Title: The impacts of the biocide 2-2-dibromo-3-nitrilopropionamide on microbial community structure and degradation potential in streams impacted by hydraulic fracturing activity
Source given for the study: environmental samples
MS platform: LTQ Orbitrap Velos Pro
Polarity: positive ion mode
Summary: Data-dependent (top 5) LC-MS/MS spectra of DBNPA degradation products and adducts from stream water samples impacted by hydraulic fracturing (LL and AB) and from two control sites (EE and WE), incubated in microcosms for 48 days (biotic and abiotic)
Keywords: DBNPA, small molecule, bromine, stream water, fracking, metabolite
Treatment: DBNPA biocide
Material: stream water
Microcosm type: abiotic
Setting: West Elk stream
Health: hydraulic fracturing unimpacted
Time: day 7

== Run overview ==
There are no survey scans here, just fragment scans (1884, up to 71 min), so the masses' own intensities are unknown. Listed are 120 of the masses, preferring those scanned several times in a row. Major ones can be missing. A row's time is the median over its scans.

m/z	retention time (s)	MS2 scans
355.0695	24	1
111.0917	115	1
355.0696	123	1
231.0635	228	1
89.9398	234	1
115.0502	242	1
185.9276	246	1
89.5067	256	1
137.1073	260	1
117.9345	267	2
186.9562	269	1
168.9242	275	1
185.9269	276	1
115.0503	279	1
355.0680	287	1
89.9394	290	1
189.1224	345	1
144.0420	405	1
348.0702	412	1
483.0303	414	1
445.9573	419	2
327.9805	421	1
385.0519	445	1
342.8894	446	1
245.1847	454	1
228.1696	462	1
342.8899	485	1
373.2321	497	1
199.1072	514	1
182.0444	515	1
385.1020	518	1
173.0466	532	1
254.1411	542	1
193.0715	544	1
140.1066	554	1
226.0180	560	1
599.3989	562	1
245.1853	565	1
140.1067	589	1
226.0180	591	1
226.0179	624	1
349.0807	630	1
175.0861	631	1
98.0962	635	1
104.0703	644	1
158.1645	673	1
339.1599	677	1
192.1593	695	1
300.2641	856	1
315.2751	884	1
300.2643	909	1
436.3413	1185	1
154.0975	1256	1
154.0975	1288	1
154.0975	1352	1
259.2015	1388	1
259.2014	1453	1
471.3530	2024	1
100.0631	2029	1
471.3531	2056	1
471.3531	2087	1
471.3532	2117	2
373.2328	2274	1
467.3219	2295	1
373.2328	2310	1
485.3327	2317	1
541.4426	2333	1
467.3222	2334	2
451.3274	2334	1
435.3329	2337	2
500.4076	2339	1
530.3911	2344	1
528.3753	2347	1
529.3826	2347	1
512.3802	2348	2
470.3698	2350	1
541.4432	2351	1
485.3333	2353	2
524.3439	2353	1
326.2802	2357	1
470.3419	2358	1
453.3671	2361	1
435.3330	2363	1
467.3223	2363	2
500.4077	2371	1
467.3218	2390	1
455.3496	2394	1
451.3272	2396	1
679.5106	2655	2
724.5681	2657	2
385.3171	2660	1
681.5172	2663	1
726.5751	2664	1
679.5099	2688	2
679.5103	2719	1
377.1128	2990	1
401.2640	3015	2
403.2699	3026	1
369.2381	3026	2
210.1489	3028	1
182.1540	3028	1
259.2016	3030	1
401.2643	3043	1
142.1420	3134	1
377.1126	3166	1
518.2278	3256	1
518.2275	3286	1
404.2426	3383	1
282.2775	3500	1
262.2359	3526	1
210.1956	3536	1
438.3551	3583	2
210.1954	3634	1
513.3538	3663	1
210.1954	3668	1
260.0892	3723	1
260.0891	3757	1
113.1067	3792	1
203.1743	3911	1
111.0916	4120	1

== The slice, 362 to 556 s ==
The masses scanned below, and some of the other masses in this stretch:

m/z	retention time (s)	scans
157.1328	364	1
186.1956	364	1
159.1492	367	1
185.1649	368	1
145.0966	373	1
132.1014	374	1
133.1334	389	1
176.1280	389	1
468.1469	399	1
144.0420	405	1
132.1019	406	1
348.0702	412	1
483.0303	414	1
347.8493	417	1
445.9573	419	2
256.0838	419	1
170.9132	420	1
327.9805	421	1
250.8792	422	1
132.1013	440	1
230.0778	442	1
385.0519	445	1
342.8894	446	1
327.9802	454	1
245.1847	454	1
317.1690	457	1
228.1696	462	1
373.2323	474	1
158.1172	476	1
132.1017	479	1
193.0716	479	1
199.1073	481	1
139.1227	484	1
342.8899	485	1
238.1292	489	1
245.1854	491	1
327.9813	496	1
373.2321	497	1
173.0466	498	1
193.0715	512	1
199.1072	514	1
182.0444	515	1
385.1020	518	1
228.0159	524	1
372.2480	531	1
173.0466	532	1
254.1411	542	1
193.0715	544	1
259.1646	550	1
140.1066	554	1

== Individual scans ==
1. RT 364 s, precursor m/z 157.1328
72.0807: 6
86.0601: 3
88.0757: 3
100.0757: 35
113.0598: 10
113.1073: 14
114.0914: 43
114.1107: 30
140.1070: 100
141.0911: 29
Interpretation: Composition C8H17N2O+; not identified further.
Assigned peaks: 72.0807 C4H10N+ loss of C4H7NO; 100.0757 C5H10NO+ loss of C3H7N; 113.1073 C6H13N2+ loss of C2H4O; 114.0914 C6H12NO+ loss of C2H5N; 140.1070 C8H14NO+ loss of NH3

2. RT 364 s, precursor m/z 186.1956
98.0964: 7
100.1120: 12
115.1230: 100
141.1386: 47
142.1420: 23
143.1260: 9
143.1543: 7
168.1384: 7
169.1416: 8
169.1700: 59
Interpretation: Ion C10H24N3+, likely [M+H]+ of C10H23N3; structure open.
Assigned peaks: 98.0964 C6H12N+ loss of C4H12N2; 100.1120 C6H14N+ loss of C4H10N2; 115.1230 C6H15N2+ loss of C4H9N; 141.1386 C8H17N2+ loss of C2H7N; 143.1543 C8H19N2+ loss of C2H5N; 169.1700 C10H21N2+ loss of NH3

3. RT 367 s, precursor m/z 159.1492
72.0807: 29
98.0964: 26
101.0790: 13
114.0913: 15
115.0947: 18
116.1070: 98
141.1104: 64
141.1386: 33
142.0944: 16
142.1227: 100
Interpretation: Ion C8H19N2O+, likely [M+H]+ of C8H18N2O; structure open.
Assigned peaks: 72.0807 C4H10N+ loss of C4H9NO; 98.0964 C6H12N+ loss of C2H7NO; 114.0913 C6H12NO+ loss of C2H7N; 116.1070 C6H14NO+ loss of C2H5N; 141.1386 C8H17N2+ loss of H2O; 142.1227 C8H16NO+ loss of NH3

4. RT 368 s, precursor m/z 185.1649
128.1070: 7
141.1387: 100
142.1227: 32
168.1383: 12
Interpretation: Composition C10H21N2O+; not identified further.
Assigned peaks: 128.1070 C7H14NO+ loss of C3H7N; 141.1387 C8H17N2+ loss of C2H4O; 142.1227 C8H16NO+ loss of C2H5N; 168.1383 C10H18NO+ loss of NH3

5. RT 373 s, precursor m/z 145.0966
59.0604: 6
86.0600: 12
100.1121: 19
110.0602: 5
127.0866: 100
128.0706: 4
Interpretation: Ion C6H13N2O2+, likely [M+H]+ of C6H12N2O2; structure open.
Assigned peaks: 59.0604 C2H7N2+ loss of C4H6O2; 86.0600 C4H8NO+ loss of C2H5NO; 110.0602 C6H8NO+ loss of H2O + NH3; 127.0866 C6H11N2O+ loss of H2O

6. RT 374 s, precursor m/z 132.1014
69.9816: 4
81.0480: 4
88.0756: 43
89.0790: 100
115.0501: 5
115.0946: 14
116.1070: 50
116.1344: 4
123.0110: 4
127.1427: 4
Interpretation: Ion C6H14NO2+, likely [M+H]+ of C6H13NO2; structure open. Much of the strong signal is not assigned to this ion.

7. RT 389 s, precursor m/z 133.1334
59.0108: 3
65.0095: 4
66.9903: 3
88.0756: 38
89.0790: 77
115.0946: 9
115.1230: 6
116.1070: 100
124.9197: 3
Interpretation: Ion C6H17N2O+, likely [M+H]+ of C6H16N2O; structure open.
Assigned peaks: 88.0756 C4H10NO+ loss of C2H7N; 115.1230 C6H15N2+ loss of H2O; 116.1070 C6H14NO+ loss of NH3

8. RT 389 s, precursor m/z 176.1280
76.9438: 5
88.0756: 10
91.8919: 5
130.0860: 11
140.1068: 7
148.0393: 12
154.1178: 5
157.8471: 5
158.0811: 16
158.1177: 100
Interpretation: Ion C8H18NO3+, likely [M+H]+ of C8H17NO3; structure open.
Assigned peaks: 88.0756 C4H10NO+ loss of C4H8O2; 130.0860 C6H12NO2+ loss of C2H6O; 140.1068 C8H14NO+ loss of 2 H2O; 158.1177 C8H16NO2+ loss of H2O

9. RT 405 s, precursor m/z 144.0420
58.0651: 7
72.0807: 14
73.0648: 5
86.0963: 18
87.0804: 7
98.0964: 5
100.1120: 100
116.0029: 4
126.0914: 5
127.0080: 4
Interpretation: No annotation.

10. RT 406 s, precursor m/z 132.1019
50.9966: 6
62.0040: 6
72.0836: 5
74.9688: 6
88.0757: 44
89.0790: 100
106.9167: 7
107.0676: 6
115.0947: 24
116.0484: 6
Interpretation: Ion C6H14NO2+, likely [M+H]+ of C6H13NO2; structure open. Much of the strong signal is not assigned to this ion.

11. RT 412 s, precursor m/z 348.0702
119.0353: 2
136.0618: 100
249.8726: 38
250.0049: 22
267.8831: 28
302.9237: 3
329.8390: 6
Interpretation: [M+H]+ of C10H14N5O7P; probably adenosine 5'-monophosphate, Nc1ncnc2c1ncn2C1OC(COP(=O)(O)O)C(O)C1O or a near isomer.
Ranked candidates for C10H14N5O7P [M+H]+: adenosine 5'-monophosphate, Nc1ncnc2c1ncn2C1OC(COP(=O)(O)O)C(O)C1O, p=0.20; 2'-Adenylic acid, Nc1ncnc2c1ncn2C1OC(CO)C(O)C1OP(=O)(O)O, p=0.17; 3'-AMP, Nc1ncnc2c1ncn2C1OC(CO)C(OP(=O)(O)O)C1O, p=0.14; Nc1ncnc2c1ncn2C1OC2COP(O)(O)(O)OC2C1O, p=0.04; Nc1ncnc2c1ncn2C1OC(C(O)P(=O)(O)O)C(O)C1O, p=0.04; not listed, p=0.41
Assigned peaks: 136.0618 C5H6N5+

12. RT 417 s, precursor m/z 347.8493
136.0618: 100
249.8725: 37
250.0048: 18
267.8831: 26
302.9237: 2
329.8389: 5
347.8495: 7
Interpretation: Likely inorganic or metal-containing ion. A better scan would help confirm this.

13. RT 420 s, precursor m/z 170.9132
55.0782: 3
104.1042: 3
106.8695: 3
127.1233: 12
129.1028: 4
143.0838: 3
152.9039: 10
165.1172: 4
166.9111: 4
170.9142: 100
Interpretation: Mass differences fit H2O to 152.9039.

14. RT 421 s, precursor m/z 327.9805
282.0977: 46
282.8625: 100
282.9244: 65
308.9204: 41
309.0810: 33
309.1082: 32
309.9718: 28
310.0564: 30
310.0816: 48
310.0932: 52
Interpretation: Mass differences fit H2O to 309.9718, C2H7N to 282.9244.

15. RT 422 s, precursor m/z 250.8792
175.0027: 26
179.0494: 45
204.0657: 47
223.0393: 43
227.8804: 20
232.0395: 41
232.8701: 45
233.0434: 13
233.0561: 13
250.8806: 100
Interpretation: Mass differences fit H2O to 232.8701.

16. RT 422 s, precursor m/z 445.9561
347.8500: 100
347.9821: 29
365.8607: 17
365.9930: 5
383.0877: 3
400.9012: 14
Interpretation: Likely inorganic or metal-containing ion.

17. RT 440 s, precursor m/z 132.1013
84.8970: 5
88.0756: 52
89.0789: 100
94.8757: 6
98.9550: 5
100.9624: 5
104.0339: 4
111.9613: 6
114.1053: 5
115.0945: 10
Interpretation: Ion C6H14NO2+, likely [M+H]+ of C6H13NO2; structure open. Much of the strong signal is not assigned to this ion.

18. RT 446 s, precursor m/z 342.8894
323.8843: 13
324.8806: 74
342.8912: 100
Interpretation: Likely inorganic or metal-containing ion.

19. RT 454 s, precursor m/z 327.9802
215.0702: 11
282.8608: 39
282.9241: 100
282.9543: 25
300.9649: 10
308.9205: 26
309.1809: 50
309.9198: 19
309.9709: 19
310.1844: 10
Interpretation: Likely inorganic or metal-containing ion.

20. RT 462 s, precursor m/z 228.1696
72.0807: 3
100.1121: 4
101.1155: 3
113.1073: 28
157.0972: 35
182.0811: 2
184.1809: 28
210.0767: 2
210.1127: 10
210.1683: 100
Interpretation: Mass differences fit CO2 to 184.1809. Small ions: 113.1073 C6H13N2+.

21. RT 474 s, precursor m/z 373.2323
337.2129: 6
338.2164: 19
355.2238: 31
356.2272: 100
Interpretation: Tentative composition C18H33N2O6+.

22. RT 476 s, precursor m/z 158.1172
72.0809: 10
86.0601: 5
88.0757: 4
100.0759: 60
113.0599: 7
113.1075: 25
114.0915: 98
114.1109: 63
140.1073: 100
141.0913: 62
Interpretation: Ion C8H16NO2+, likely [M+H]+ of C8H15NO2; structure open.
Assigned peaks: 72.0809 C4H10N+ loss of C4H6O2; 86.0601 C4H8NO+ loss of C4H8O; 88.0757 C4H10NO+ loss of C4H6O; 100.0759 C5H10NO+ loss of C3H6O; 113.0599 C6H9O2+ loss of C2H7N; 114.0915 C6H12NO+ loss of C2H4O; 140.1073 C8H14NO+ loss of H2O; 141.0913 C8H13O2+ loss of NH3

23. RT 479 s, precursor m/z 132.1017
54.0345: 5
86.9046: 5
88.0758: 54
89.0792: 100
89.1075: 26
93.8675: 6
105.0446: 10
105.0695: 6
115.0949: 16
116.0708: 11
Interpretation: Ion C6H14NO2+, likely [M+H]+ of C6H13NO2; structure open. Much of the strong signal is not assigned to this ion.

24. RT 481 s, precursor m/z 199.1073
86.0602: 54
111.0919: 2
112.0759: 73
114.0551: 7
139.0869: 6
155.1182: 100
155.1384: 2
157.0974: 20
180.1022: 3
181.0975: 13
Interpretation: Tentative composition C9H15N2O3+. This spectrum alone may not be enough to confirm it.
Assigned peaks: 86.0602 C4H8NO+ loss of C5H7NO2; 112.0759 C6H10NO+ loss of C3H5NO2; 114.0551 C5H8NO2+ loss of C4H7NO; 139.0869 C7H11N2O+ loss of C2H4O2; 155.1182 C8H15N2O+ loss of CO2; 157.0974 C7H13N2O2+ loss of C2H2O; 181.0975 C9H13N2O2+ loss of H2O

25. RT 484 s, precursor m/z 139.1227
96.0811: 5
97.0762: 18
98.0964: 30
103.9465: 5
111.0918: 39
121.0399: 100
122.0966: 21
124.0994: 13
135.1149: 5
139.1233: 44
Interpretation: Tentative composition C8H15N2+.
Assigned peaks: 96.0811 C6H10N+ loss of C2H5N; 97.0762 C5H9N2+ loss of C3H6; 98.0964 C6H12N+ loss of C2H3N; 111.0918 C6H11N2+ loss of C2H4; 122.0966 C8H12N+ loss of NH3; 139.1233 C8H15N2+ precursor

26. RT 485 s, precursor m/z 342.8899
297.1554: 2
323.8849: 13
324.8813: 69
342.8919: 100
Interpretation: Likely inorganic or metal-containing ion.

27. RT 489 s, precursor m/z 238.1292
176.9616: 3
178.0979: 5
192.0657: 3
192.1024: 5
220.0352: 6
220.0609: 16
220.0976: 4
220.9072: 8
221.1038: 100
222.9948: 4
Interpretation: Tentative composition C10H16N5O2+.
Assigned peaks: 178.0979 C9H12N3O+ loss of CH4N2O; 221.1038 C10H13N4O2+ loss of NH3

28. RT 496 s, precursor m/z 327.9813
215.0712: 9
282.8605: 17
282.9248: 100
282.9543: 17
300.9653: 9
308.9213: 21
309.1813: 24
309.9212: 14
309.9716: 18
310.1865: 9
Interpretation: Likely inorganic or metal-containing ion. A better scan would help confirm this.

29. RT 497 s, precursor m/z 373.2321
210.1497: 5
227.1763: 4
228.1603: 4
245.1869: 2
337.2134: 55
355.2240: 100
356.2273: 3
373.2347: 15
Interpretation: Ion C18H33N2O6+, likely [M+H]+ of C18H32N2O6; structure open.
Ranked candidates for C18H32N2O6 [M+H]+: O=C(O)CCCCC(=O)NCCCCCCNC(=O)CCCCC(=O)O, p=0.23; O=C(O)CCCCCNC(=O)CCCCCNC(=O)CCCCC(=O)O (in silico), p=0.13; not listed, p=0.64
Assigned peaks: 210.1497 C12H20NO2+ loss of C6H13NO4; 337.2134 C18H29N2O4+ loss of 2 H2O; 355.2240 C18H31N2O5+ loss of H2O; 373.2347 C18H33N2O6+ precursor

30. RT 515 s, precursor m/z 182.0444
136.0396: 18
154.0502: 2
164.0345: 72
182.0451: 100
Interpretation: Ion C8H8NO4+, likely [M+H]+ of C8H7NO4; structure open.
Assigned peaks: 136.0396 C7H6NO2+ loss of CH2O2; 164.0345 C8H6NO3+ loss of H2O; 182.0451 C8H8NO4+ precursor

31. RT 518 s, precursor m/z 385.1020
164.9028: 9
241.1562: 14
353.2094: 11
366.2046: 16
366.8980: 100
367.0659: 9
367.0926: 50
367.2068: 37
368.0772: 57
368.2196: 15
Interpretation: Mass differences fit NH3 to 368.0772, H2O to 367.0926.

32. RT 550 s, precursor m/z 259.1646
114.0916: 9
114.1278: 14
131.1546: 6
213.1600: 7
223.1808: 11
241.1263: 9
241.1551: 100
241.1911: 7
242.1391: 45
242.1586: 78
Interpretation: Ion C12H23N2O4+, likely [M+H]+ of C12H22N2O4; structure open.
Assigned peaks: 114.0916 C6H12NO+ loss of C6H11NO3; 114.1278 C7H16N+ loss of C5H7NO4; 131.1546 C7H19N2+ loss of C5H4O4; 213.1600 C11H21N2O2+ loss of CH2O2; 241.1551 C12H21N2O3+ loss of H2O; 242.1391 C12H20NO4+ loss of NH3

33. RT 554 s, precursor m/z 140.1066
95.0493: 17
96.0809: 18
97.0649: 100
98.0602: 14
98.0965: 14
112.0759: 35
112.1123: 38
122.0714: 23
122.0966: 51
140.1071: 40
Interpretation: Composition C8H14NO+; not identified further.
Assigned peaks: 95.0493 C6H7O+ loss of C2H7N; 96.0809 C6H10N+ loss of C2H4O; 97.0649 C6H9O+ loss of C2H5N; 98.0602 C5H8NO+ loss of C3H6; 98.0965 C6H12N+ loss of C2H2O; 112.0759 C6H10NO+ loss of C2H4; 112.1123 C7H14N+ loss of CO; 122.0966 C8H12N+ loss of H2O; 140.1071 C8H14NO+ precursor

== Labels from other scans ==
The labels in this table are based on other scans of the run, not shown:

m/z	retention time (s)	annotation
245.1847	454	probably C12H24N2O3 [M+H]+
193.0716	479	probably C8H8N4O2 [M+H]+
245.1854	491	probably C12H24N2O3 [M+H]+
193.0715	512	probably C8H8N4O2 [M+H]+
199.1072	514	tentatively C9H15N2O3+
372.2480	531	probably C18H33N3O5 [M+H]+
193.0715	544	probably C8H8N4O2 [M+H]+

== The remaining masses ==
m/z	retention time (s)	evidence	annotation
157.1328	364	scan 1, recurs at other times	C8H17N2O+ (perhaps background, or a peak's tail)
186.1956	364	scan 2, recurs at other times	probably C10H23N3 [M+H]+ (perhaps background, or a peak's tail)
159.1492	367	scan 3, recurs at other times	probably C8H18N2O [M+H]+ (perhaps background, or a peak's tail)
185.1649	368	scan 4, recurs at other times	C10H21N2O+ (perhaps background, or a peak's tail)
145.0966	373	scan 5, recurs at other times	probably C6H12N2O2 [M+H]+ (perhaps background, or a peak's tail)
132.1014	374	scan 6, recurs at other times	probably C6H13NO2 [M+H]+ (the spectrum may be mixed) (perhaps background, or a peak's tail)
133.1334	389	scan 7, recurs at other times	probably C6H16N2O [M+H]+ (perhaps background, or a peak's tail)
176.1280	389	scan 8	probably C8H17NO3 [M+H]+
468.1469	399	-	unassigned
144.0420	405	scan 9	unassigned
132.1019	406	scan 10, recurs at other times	probably C6H13NO2 [M+H]+ (the spectrum may be mixed) (perhaps background, or a peak's tail)
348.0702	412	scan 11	likely adenosine 5'-monophosphate or an isomer, C10H14N5O7P [M+H]+
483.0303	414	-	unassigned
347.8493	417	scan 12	probably an inorganic or metal-containing ion
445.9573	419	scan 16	probably an inorganic or metal-containing ion
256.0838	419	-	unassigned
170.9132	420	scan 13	unassigned
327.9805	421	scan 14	unassigned
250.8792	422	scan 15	unassigned
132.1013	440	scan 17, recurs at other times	probably C6H13NO2 [M+H]+ (the spectrum may be mixed) (perhaps background, or a peak's tail)
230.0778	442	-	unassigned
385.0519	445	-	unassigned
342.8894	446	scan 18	probably an inorganic or metal-containing ion
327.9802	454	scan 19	probably an inorganic or metal-containing ion
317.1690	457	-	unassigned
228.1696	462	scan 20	unassigned
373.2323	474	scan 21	tentatively C18H33N2O6+
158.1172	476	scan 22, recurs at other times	probably C8H15NO2 [M+H]+ (perhaps background, or a peak's tail)
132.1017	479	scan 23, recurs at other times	probably C6H13NO2 [M+H]+ (the spectrum may be mixed) (perhaps background, or a peak's tail)
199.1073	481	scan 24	tentatively C9H15N2O3+
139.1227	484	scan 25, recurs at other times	tentatively C8H15N2+ (perhaps background, or a peak's tail)
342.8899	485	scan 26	probably an inorganic or metal-containing ion
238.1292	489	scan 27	tentatively C10H16N5O2+
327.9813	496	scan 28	probably an inorganic or metal-containing ion
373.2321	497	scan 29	probably C18H32N2O6 [M+H]+
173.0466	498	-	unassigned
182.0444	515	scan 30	probably C8H7NO4 [M+H]+
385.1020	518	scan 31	unassigned
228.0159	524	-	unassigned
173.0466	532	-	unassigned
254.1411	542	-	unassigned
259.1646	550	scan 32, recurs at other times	probably C12H22N2O4 [M+H]+ (perhaps background, or a peak's tail)
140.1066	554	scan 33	C8H14NO+